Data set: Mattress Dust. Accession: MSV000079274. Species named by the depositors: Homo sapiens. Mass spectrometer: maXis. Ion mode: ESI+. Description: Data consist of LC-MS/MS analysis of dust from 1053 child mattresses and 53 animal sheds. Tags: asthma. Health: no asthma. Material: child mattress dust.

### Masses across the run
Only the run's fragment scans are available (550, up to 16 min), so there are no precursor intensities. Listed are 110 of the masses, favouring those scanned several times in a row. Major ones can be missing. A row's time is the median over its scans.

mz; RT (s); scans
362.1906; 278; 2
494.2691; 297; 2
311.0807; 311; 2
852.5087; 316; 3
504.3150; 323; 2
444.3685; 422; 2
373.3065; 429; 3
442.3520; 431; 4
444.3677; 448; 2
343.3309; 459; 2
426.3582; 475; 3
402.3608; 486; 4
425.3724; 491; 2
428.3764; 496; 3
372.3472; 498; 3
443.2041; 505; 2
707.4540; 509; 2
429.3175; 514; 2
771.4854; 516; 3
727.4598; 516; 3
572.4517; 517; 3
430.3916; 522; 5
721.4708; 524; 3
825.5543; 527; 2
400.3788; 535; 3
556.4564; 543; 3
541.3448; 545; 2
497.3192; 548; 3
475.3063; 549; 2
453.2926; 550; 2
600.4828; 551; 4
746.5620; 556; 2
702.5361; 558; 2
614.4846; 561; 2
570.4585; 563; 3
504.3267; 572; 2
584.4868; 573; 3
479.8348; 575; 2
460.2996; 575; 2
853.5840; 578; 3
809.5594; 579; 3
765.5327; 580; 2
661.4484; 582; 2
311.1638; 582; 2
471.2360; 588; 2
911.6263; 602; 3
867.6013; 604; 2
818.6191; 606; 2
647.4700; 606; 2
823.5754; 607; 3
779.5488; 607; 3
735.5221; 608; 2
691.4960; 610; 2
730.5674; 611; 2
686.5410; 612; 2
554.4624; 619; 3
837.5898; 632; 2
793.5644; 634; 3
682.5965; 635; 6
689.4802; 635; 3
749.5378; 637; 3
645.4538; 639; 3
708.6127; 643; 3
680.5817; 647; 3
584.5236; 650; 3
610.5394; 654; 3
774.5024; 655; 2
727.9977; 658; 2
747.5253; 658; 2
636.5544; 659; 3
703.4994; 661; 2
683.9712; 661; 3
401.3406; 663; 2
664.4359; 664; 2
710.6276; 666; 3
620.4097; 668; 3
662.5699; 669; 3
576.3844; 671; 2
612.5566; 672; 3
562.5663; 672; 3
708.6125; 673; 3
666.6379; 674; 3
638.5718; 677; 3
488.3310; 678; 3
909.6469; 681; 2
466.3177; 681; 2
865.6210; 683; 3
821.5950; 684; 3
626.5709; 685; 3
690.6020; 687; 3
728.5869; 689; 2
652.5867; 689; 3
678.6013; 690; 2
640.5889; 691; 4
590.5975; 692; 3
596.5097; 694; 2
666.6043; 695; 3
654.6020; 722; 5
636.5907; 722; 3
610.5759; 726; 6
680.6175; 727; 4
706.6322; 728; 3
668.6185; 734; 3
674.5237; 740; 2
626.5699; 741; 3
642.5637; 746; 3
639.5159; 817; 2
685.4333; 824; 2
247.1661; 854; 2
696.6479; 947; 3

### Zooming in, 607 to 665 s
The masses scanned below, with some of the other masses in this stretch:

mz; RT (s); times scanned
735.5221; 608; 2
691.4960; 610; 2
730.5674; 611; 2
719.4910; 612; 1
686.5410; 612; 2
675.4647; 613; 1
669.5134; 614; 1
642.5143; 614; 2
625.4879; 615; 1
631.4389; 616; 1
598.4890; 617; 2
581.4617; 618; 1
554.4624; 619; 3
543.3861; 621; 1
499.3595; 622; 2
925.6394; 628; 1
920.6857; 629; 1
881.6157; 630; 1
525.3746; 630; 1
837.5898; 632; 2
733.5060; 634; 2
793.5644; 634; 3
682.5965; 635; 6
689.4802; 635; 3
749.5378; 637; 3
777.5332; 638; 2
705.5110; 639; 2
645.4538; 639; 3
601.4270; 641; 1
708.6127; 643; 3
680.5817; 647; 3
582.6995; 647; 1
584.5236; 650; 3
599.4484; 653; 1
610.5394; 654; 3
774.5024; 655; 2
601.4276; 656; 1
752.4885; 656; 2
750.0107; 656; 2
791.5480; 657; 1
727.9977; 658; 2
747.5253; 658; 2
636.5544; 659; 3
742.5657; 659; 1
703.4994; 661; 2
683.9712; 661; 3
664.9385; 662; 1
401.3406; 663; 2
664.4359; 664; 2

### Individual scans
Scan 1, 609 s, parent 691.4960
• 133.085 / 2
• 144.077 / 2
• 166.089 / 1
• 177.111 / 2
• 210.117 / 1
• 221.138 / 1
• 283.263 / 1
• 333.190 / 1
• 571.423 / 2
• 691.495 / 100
Ion C35H72NaO11+, likely [M+Na]+ of C35H72O11; structure open. Another ion of the same compound would help confirm this.
Peak assignments:
- 133.085: C6H13O3+
- 177.111: C8H17O4+
- 221.138: C10H21O5+
- 283.263: C18H35O2+
- 691.495: C35H72NaO11+ precursor

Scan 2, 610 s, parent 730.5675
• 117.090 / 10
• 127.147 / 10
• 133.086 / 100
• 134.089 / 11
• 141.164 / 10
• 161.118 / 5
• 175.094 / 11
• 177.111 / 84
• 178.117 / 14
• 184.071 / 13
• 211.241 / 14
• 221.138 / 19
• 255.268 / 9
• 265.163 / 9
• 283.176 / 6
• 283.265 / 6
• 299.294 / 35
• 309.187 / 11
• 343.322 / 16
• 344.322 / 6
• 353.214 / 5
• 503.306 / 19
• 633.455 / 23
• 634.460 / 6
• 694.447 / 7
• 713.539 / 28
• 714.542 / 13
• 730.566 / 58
Ion C37H80NO12+, likely [M+NH4]+ of C37H76O12; structure open. Likely class: Organooxygen compounds.
Peak assignments:
- 117.090: C6H13O2+
- 127.147: C9H19+
- 133.086: C6H13O3+
- 141.164: C10H21+
- 161.118: C8H17O3+
- 177.111: C8H17O4+
- 211.241: C15H31+
- 221.138: C10H21O5+
- 255.268: C17H35O+
- 265.163: C12H25O6+
- 283.176: C12H27O7+
- 283.265: C18H35O2+
- 299.294: C19H39O2+
- 343.322: C21H43O3+
- 503.306: C22H47O12+
- 713.539: C37H77O12+ loss of NH3
- 730.566: C37H80NO12+ precursor
Structure candidates for C37H76O12 [M+NH4]+, most likely first:
- CCCCCCCCCCCCCCCOCCOCCOCCOCCOCCOCCOCCOCCOCCOCCOCCO, p=0.44
- something else, p=0.56

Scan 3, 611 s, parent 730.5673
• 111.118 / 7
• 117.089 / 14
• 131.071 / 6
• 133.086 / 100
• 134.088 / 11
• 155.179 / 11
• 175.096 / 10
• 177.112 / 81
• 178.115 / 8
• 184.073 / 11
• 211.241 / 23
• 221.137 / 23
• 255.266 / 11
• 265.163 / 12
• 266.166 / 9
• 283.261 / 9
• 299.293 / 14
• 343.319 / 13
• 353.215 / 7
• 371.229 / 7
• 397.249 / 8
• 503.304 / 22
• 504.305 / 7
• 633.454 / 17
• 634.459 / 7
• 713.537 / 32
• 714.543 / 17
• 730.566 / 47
Ion C37H80NO12+, likely [M+NH4]+ of C37H76O12; structure open.
Peak assignments:
- 111.118: C8H15+
- 117.089: C6H13O2+
- 131.071: C6H11O3+
- 133.086: C6H13O3+
- 155.179: C11H23+
- 175.096: C8H15O4+
- 177.112: C8H17O4+
- 211.241: C15H31+
- 221.137: C10H21O5+
- 255.266: C17H35O+
- 265.163: C12H25O6+
- 283.261: C18H35O2+
- 299.293: C19H39O2+
- 343.319: C21H43O3+
- 371.229: C16H35O9+
- 503.304: C22H47O12+
- 713.537: C37H77O12+ loss of NH3
- 714.543: C36H76NO12+ loss of CH4
- 730.566: C37H80NO12+ precursor
Structure candidates for C37H76O12 [M+NH4]+, most likely first:
- CCCCCCCCCCCCCCCOCCOCCOCCOCCOCCOCCOCCOCCOCCOCCOCCO, p=0.44
- something else, p=0.56

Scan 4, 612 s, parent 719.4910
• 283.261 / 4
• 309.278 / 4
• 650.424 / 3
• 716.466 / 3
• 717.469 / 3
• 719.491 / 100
Tentatively CCCCCCCCCCCCCCCC(=O)OCCOCCOCCOCCOCCOCCOCCOCCOCCOCCO or a related isomer (C36H72O12, [M+Na]+). Another ion of the same compound would help confirm this.
Peak assignments:
- 283.261: C18H35O2+
- 719.491: C36H72NaO12+ precursor

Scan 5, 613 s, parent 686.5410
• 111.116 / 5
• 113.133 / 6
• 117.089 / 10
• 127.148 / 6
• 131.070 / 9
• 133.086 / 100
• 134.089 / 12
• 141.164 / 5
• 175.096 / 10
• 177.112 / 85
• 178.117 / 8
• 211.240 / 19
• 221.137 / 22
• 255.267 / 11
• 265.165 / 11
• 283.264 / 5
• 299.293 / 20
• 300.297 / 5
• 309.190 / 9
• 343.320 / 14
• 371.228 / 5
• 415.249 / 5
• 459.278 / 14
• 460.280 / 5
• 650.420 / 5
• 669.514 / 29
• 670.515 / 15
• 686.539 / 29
Elutes with scan 1, and the two masses fit one molecule, C35H72O11, as [M+Na]+ there and [M+NH4]+ here. So this ion is probably C35H76NO11+.
Peak assignments:
- 111.116: C8H15+
- 113.133: C8H17+
- 117.089: C6H13O2+
- 127.148: C9H19+
- 131.070: C6H11O3+
- 133.086: C6H13O3+
- 141.164: C10H21+
- 175.096: C8H15O4+
- 177.112: C8H17O4+
- 211.240: C15H31+
- 221.137: C10H21O5+
- 255.267: C17H35O+
- 265.165: C12H25O6+
- 283.264: C18H35O2+
- 299.293: C19H39O2+
- 309.190: C14H29O7+
- 343.320: C21H43O3+
- 371.228: C16H35O9+
- 415.249: C18H39O10+
- 459.278: C20H43O11+
- 669.514: C35H73O11+ loss of NH3
- 670.515: C34H72NO11+ loss of CH4
- 686.539: C35H76NO11+ precursor
Structure candidates for C35H72O11 [M+NH4]+, most likely first:
- CCCCCCCCCCCCCCCOCCOCCOCCOCCOCCOCCOCCOCCOCCOCCO, p=0.33
- something else, p=0.67

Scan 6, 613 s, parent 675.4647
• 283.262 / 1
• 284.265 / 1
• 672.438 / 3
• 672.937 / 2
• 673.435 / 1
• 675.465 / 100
Tentative composition C34H68NaO11+.

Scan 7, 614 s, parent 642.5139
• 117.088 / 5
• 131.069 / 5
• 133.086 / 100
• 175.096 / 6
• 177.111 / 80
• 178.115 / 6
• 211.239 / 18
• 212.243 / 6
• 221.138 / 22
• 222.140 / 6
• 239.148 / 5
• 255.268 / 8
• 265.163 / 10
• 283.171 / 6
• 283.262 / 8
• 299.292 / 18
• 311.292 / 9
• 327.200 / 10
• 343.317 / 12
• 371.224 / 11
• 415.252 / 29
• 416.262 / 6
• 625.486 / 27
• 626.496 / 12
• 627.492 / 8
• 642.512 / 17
Ion C33H72NO10+, likely [M+NH4]+ of C33H68O10; structure open.
Peak assignments:
- 131.069: C6H11O3+
- 133.086: C6H13O3+
- 175.096: C8H15O4+
- 177.111: C8H17O4+
- 211.239: C15H31+
- 221.138: C10H21O5+
- 239.148: C10H23O6+
- 255.268: C17H35O+
- 265.163: C12H25O6+
- 283.171: C19H23O2+
- 283.262: C18H35O2+
- 299.292: C19H39O2+
- 311.292: C20H39O2+
- 327.200: C14H31O8+
- 343.317: C21H43O3+
- 371.224: C16H35O9+
- 415.252: C18H39O10+
- 625.486: C33H69O10+ loss of NH3
- 642.512: C33H72NO10+ precursor
Structure candidates for C33H68O10 [M+NH4]+, most likely first:
- CCCCCCCCCCCCCCCOCCOCCOCCOCCOCCOCCOCCOCCOCCO, p=0.45
- something else, p=0.55

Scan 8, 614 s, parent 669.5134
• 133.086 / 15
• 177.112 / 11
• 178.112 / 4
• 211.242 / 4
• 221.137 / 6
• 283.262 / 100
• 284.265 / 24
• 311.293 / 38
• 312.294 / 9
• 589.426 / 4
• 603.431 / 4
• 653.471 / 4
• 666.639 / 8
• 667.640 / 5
Elutes with scan 1, and together they fit one molecule, C35H72O11, as [M+Na]+ there and [M+H]+ here. So this ion is probably C35H73O11+.
Peak assignments:
- 133.086: C6H13O3+
- 177.112: C8H17O4+
- 211.242: C15H31+
- 221.137: C10H21O5+
- 283.262: C18H35O2+
- 311.293: C20H39O2+
- 589.426: C32H61O9+

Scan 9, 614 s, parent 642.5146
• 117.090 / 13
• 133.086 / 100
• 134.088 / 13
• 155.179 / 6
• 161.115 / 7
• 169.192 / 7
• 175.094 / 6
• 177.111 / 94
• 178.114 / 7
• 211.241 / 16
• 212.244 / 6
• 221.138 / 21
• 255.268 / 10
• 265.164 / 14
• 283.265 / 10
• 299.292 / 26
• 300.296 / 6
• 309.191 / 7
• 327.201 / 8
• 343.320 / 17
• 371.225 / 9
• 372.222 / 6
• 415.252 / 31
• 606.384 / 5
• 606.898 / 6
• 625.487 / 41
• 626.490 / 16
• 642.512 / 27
Ion C33H72NO10+, likely [M+NH4]+ of C33H68O10; structure open. Likely class: Organooxygen compounds.
Peak assignments:
- 117.090: C6H13O2+
- 133.086: C6H13O3+
- 155.179: C11H23+
- 177.111: C8H17O4+
- 211.241: C15H31+
- 221.138: C10H21O5+
- 255.268: C17H35O+
- 265.164: C12H25O6+
- 283.265: C18H35O2+
- 299.292: C19H39O2+
- 309.191: C14H29O7+
- 327.201: C14H31O8+
- 343.320: C21H43O3+
- 371.225: C16H35O9+
- 372.222: C15H34NO9+
- 415.252: C18H39O10+
- 625.487: C33H69O10+ loss of NH3
- 642.512: C33H72NO10+ precursor
Structure candidates for C33H68O10 [M+NH4]+, most likely first:
- CCCCCCCCCCCCCCCOCCOCCOCCOCCOCCOCCOCCOCCOCCO, p=0.45
- something else, p=0.55

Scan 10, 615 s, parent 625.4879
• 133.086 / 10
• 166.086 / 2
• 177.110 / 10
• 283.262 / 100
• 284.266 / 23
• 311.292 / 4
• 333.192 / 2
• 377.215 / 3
Appears at about the same time as scan 7, and the two masses fit one molecule, C33H68O10, as [M+NH4]+ there and [M+H]+ here. Tentatively CCCCCCCCCCCCCCCOCCOCCOCCOCCOCCOCCOCCOCCOCCO or a related isomer (C33H68O10, [M+H]+).
Peak assignments:
- 133.086: C6H13O3+
- 177.110: C8H17O4+
- 283.262: C18H35O2+
- 311.292: C20H39O2+

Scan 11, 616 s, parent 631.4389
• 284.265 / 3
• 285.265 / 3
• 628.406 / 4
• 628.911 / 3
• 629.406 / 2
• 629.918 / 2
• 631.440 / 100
Ion formula C32H64NaO10+; adduct and structure open. Another ion of the same compound would help confirm this.

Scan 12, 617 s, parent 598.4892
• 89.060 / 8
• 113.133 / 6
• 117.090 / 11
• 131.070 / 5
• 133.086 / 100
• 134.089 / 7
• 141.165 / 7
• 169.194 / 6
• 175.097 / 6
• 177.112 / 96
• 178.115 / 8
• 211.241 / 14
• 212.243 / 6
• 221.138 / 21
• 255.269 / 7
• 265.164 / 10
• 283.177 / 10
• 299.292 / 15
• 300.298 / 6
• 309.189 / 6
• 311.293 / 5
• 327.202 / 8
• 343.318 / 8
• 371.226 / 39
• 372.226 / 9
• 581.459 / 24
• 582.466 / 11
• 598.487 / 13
Tentatively CCCCCCCCCCCCCCCOCCOCCOCCOCCOCCOCCOCCOCCO or a related isomer (C31H64O9, [M+NH4]+).
Peak assignments:
- 113.133: C8H17+
- 117.090: C6H13O2+
- 131.070: C6H11O3+
- 141.165: C10H21+
- 169.194: C12H25+
- 175.097: C8H15O4+
- 211.241: C15H31+
- 255.269: C17H35O+
- 265.164: C12H25O6+
- 283.177: C12H27O7+
- 299.292: C19H39O2+
- 309.189: C14H29O7+
- 311.293: C20H39O2+
- 327.202: C14H31O8+
- 371.226: C16H35O9+
- 372.226: C15H34NO9+
- 581.459: C31H65O9+ loss of NH3
- 598.487: C31H68NO9+ precursor
Structure candidates for C31H64O9 [M+NH4]+, most likely first:
- CCCCCCCCCCCCCCCOCCOCCOCCOCCOCCOCCOCCOCCO, p=0.41
- something else, p=0.59

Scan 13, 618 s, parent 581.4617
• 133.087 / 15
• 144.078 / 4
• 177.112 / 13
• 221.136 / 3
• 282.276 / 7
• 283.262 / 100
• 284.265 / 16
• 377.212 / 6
Comes out with scan 12, and together they fit one molecule, C31H64O9, as [M+NH4]+ there and [M+H]+ here. Tentatively CCCCCCCCCCCCCCCOCCOCCOCCOCCOCCOCCOCCOCCO or a related isomer (C31H64O9, [M+H]+).
Peak assignments:
- 283.262: C18H35O2+

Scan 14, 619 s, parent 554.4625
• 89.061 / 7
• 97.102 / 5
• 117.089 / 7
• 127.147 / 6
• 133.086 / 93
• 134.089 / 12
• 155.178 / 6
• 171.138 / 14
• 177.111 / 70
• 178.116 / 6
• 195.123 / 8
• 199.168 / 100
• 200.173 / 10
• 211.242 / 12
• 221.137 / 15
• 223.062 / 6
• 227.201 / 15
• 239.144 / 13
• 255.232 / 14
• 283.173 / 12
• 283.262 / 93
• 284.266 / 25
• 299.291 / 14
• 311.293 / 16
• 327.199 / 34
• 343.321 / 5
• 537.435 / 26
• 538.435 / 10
Tentatively CCCCCCCCCCCCCCCOCCOCCOCCOCCOCCOCCOCCO or a related isomer (C29H60O8, [M+NH4]+).
Peak assignments:
- 97.102: C7H13+
- 127.147: C9H19+
- 155.178: C11H23+
- 171.138: C10H19O2+
- 195.123: C8H19O5+
- 199.168: C12H23O2+
- 211.242: C15H31+
- 227.201: C14H27O2+
- 255.232: C16H31O2+
- 283.173: C12H27O7+
- 283.262: C18H35O2+
- 299.291: C19H39O2+
- 327.199: C14H31O8+
- 537.435: C29H61O8+ loss of NH3
- 538.435: C28H60NO8+ loss of CH4
Structure candidates for C29H60O8 [M+NH4]+, most likely first:
- CCCCCCCCCCCCCCCOCCOCCOCCOCCOCCOCCOCCO, p=0.20
- something else, p=0.80

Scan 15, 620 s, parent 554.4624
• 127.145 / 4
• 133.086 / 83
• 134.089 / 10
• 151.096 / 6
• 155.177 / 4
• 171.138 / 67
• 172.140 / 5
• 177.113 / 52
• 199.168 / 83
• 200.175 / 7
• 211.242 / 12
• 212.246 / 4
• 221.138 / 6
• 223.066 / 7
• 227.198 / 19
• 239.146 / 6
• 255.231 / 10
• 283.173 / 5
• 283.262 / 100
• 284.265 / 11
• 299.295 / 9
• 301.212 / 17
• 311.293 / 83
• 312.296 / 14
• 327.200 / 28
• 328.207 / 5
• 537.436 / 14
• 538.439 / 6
Ion C29H64NO8+, likely [M+NH4]+ of C29H60O8; structure open.
Peak assignments:
- 151.096: C6H15O4+
- 171.138: C10H19O2+
- 199.168: C12H23O2+
- 211.242: C15H31+
- 227.198: C14H27O2+
- 255.231: C16H31O2+
- 283.173: C12H27O7+
- 283.262: C18H35O2+
- 299.295: C19H39O2+
- 327.200: C14H31O8+
- 537.436: C29H61O8+ loss of NH3
Structure candidates for C29H60O8 [M+NH4]+, most likely first:
- CCCCCCCCCCCCCCCOCCOCCOCCOCCOCCOCCOCCO, p=0.20
- something else, p=0.80

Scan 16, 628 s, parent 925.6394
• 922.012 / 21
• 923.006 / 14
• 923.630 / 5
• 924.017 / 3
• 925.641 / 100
Tentative composition C46H94NaO16+. Another ion of the same compound would help confirm this.

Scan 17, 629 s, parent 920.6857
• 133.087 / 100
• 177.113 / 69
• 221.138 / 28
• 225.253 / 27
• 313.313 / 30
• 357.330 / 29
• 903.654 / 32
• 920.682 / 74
Ion C46H98NO16+, likely [M+NH4]+ of C46H94O16; structure open.
Peak assignments:
- 133.087: C6H13O3+
- 177.113: C8H17O4+
- 221.138: C10H21O5+
- 313.313: C20H41O2+
- 903.654: C46H95O16+ loss of NH3
- 920.682: C46H98NO16+ precursor
Structure candidates for C46H94O16 [M+NH4]+, most likely first:
- CCCCCCCCCCCCCCCCOCCOCCOCCOCCOCCOCCOCCOCCOCCOCCOCCOCCOCCOCCOCCO, p=0.22
- something else, p=0.78

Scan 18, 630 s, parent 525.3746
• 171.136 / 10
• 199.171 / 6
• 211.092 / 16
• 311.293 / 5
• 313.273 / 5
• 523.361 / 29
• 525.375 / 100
Ion C28H54NaO7+, likely [M+Na]+ of C28H54O7; structure open.
Peak assignments:
- 171.136: C10H19O2+
- 199.171: C12H23O2+
- 211.092: C9H16NaO4+
- 311.293: C20H39O2+
- 313.273: C19H37O3+
- 525.375: C28H54NaO7+ precursor

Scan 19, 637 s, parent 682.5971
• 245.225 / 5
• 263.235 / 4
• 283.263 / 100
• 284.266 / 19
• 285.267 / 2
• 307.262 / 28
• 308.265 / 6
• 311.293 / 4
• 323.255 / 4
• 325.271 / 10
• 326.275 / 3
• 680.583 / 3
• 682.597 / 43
Tentative composition C41H80NO6+.
Peak assignments:
- 245.225: C18H29+
- 263.235: C18H31O+
- 283.263: C18H35O2+
- 307.262: C20H35O2+
- 325.271: C20H37O3+
- 682.597: C41H80NO6+ precursor

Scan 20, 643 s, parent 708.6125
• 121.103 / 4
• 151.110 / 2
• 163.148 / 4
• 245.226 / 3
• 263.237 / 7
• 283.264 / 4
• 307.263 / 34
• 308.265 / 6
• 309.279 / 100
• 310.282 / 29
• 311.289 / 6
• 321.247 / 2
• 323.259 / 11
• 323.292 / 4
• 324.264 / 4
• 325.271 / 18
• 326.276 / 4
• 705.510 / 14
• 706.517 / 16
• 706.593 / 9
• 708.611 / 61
Tentative composition C43H82NO6+.
Peak assignments:
- 263.237: C18H31O+
- 307.263: C20H35O2+
- 309.279: C20H37O2+
- 323.259: C20H35O3+
- 323.292: C21H39O2+
- 325.271: C20H37O3+
- 708.611: C43H82NO6+ precursor

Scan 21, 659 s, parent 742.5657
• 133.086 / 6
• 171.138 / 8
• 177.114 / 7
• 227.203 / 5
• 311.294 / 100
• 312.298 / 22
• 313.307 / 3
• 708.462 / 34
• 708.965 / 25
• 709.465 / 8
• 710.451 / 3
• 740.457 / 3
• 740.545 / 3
Tentatively CCCCCCCCCCCCCCCCCC(=O)OCCOCCOCCOCCOCCOCCOCCOCCOCCOCCO or a related isomer (C38H76O12, [M+NH4]+).
Peak assignments:
- 133.086: C6H13O3+
- 171.138: C10H19O2+
- 177.114: C8H17O4+
- 227.203: C14H27O2+
- 311.294: C20H39O2+

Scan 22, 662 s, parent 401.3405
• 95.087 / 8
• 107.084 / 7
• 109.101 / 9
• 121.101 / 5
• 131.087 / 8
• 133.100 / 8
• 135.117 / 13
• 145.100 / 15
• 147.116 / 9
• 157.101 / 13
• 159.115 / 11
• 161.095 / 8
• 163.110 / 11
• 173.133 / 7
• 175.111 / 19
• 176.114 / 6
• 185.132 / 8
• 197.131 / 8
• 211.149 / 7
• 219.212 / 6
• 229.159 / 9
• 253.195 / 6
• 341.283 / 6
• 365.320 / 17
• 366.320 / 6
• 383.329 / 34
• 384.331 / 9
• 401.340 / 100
Ion C27H45O2+, likely [M+H]+ of C27H44O2; structure open.
Peak assignments:
- 95.087: C7H11+
- 107.084: C8H11+
- 109.101: C8H13+
- 121.101: C9H13+
- 131.087: C10H11+
- 133.100: C10H13+
- 135.117: C10H15+
- 145.100: C11H13+
- 147.116: C11H15+
- 157.101: C12H13+
- 159.115: C12H15+
- 161.095: C11H13O+
- 163.110: C11H15O+
- 173.133: C13H17+
- 175.111: C12H15O+
- 185.132: C14H17+
- 197.131: C15H17+
- 211.149: C16H19+
- 219.212: C16H27+
- 229.159: C16H21O+
- 341.283: C24H37O+ loss of C3H8O
- 365.320: C27H41+ loss of 2 H2O
- 383.329: C27H43O+ loss of H2O
- 401.340: C27H45O2+ precursor
Structure candidates for C27H44O2 [M+H]+, most likely first:
- 7-Oxocholesterol, CC(C)CCCC(C)C1CCC2C3C(=O)C=C4CC(O)CCC4(C)C3CCC12C, p=0.41
- CC(C)CCCC(C)C1CCC2C3C(C=O)=C4CC(O)CCC4(C)C3CCC12C, p=0.06
- CC(C)CCCC(C)C1CC(=O)C2C3CC=C4CC(O)CCC4(C)C3CCC12C, p=0.06
- Cholesta-5,7-diene-1,3-diol, CC(C)CCCC(C)C1CCC2C3=CC=C4CC(O)CC(O)C4(C)C3CCC21C, p=0.05
- something else, p=0.42

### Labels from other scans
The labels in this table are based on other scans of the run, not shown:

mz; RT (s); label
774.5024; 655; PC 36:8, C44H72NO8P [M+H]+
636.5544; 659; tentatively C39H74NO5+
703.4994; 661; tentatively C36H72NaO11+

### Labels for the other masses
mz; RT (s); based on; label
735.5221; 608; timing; probably [M+Na]+ of the molecule that gives 730.5674 (C37H76O12)
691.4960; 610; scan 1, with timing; probably [M+Na]+ of the molecule that gives 686.5410 (C35H72O11)
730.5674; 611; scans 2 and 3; probably C37H76O12 [M+NH4]+
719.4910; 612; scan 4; tentatively CCCCCCCCCCCCCCCC(=O)OCCOCCOCCOCCOCCOCCOCCOCCOCCOCCO or an isomer, C36H72O12 [M+Na]+, usually a lab contaminant
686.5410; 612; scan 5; probably C35H72O11 [M+NH4]+
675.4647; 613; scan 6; tentatively C34H68NaO11+
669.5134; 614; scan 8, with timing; probably [M+H]+ of the molecule that gives 686.5410 (C35H72O11)
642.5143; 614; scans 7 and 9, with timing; probably [M+NH4]+ of the molecule that gives 625.4879 (tentatively CCCCCCCCCCCCCCCOCCOCCOCCOCCOCCOCCOCCOCCOCCO or an isomer), usually a lab contaminant
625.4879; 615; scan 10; tentatively CCCCCCCCCCCCCCCOCCOCCOCCOCCOCCOCCOCCOCCOCCO or an isomer, C33H68O10 [M+H]+, usually a lab contaminant
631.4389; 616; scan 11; probably C32H64NaO10+
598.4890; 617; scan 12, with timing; probably [M+NH4]+ of the molecule that gives 581.4617 (tentatively CCCCCCCCCCCCCCCOCCOCCOCCOCCOCCOCCOCCOCCO or an isomer), usually a lab contaminant
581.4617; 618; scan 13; tentatively CCCCCCCCCCCCCCCOCCOCCOCCOCCOCCOCCOCCOCCO or an isomer, C31H64O9 [M+H]+, usually a lab contaminant
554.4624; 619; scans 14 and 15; tentatively CCCCCCCCCCCCCCCOCCOCCOCCOCCOCCOCCOCCO or an isomer, C29H60O8 [M+NH4]+, usually a lab contaminant
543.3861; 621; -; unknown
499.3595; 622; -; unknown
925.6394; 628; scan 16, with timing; probably [M+Na]+ of the molecule that gives 920.6857 (C46H94O16)
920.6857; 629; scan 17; probably C46H94O16 [M+NH4]+
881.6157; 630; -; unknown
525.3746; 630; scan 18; probably C28H54O7 [M+Na]+
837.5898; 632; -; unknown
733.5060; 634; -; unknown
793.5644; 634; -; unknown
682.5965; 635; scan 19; tentatively C41H80NO6+
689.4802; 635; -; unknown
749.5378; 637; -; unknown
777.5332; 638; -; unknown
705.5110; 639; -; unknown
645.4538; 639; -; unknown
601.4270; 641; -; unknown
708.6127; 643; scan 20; tentatively C43H82NO6+
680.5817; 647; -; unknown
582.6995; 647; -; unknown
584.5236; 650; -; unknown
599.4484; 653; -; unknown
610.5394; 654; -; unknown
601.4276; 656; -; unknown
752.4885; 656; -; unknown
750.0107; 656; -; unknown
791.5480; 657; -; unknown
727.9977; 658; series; likely a PEG-type polymer or detergent, in a series with steps of C2H4O
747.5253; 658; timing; probably [M+Na]+ of the molecule that gives 742.5657 (C38H76O12), usually a lab contaminant
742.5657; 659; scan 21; tentatively CCCCCCCCCCCCCCCCCC(=O)OCCOCCOCCOCCOCCOCCOCCOCCOCCOCCO or an isomer, C38H76O12 [M+NH4]+, usually a lab contaminant
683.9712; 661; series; likely a PEG-type polymer or detergent, in a series with steps of C2H4O
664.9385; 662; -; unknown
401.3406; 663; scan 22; probably C27H44O2 [M+H]+
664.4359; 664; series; likely a PEG-type polymer or detergent, in a series with steps of C2H4O

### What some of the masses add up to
- At 611 s, 2 masses probably come from one molecule, C37H76O12: 730.5674 [M+NH4]+ and 735.5221 [M+Na]+.
- At 612 s, 3 masses probably come from one molecule, C35H72O11: 686.5410 [M+NH4]+, 669.5134 [M+H]+ and 691.4960 [M+Na]+.
- At 615 s, 2 masses probably come from one molecule, tentatively CCCCCCCCCCCCCCCOCCOCCOCCOCCOCCOCCOCCOCCOCCO or an isomer (C33H68O10), usually a lab contaminant: 625.4879 [M+H]+ and 642.5143 [M+NH4]+.
- At 618 s, 2 masses probably come from one molecule, tentatively CCCCCCCCCCCCCCCOCCOCCOCCOCCOCCOCCOCCOCCO or an isomer (C31H64O9), usually a lab contaminant: 581.4617 [M+H]+ and 598.4890 [M+NH4]+.
- At 629 s, 2 masses probably come from one molecule, C46H94O16: 920.6857 [M+NH4]+ and 925.6394 [M+Na]+.
- At 659 s, 2 masses probably come from one molecule, tentatively CCCCCCCCCCCCCCCCCC(=O)OCCOCCOCCOCCOCCOCCOCCOCCOCCOCCO or an isomer (C38H76O12), usually a lab contaminant: 742.5657 [M+NH4]+ and 747.5253 [M+Na]+.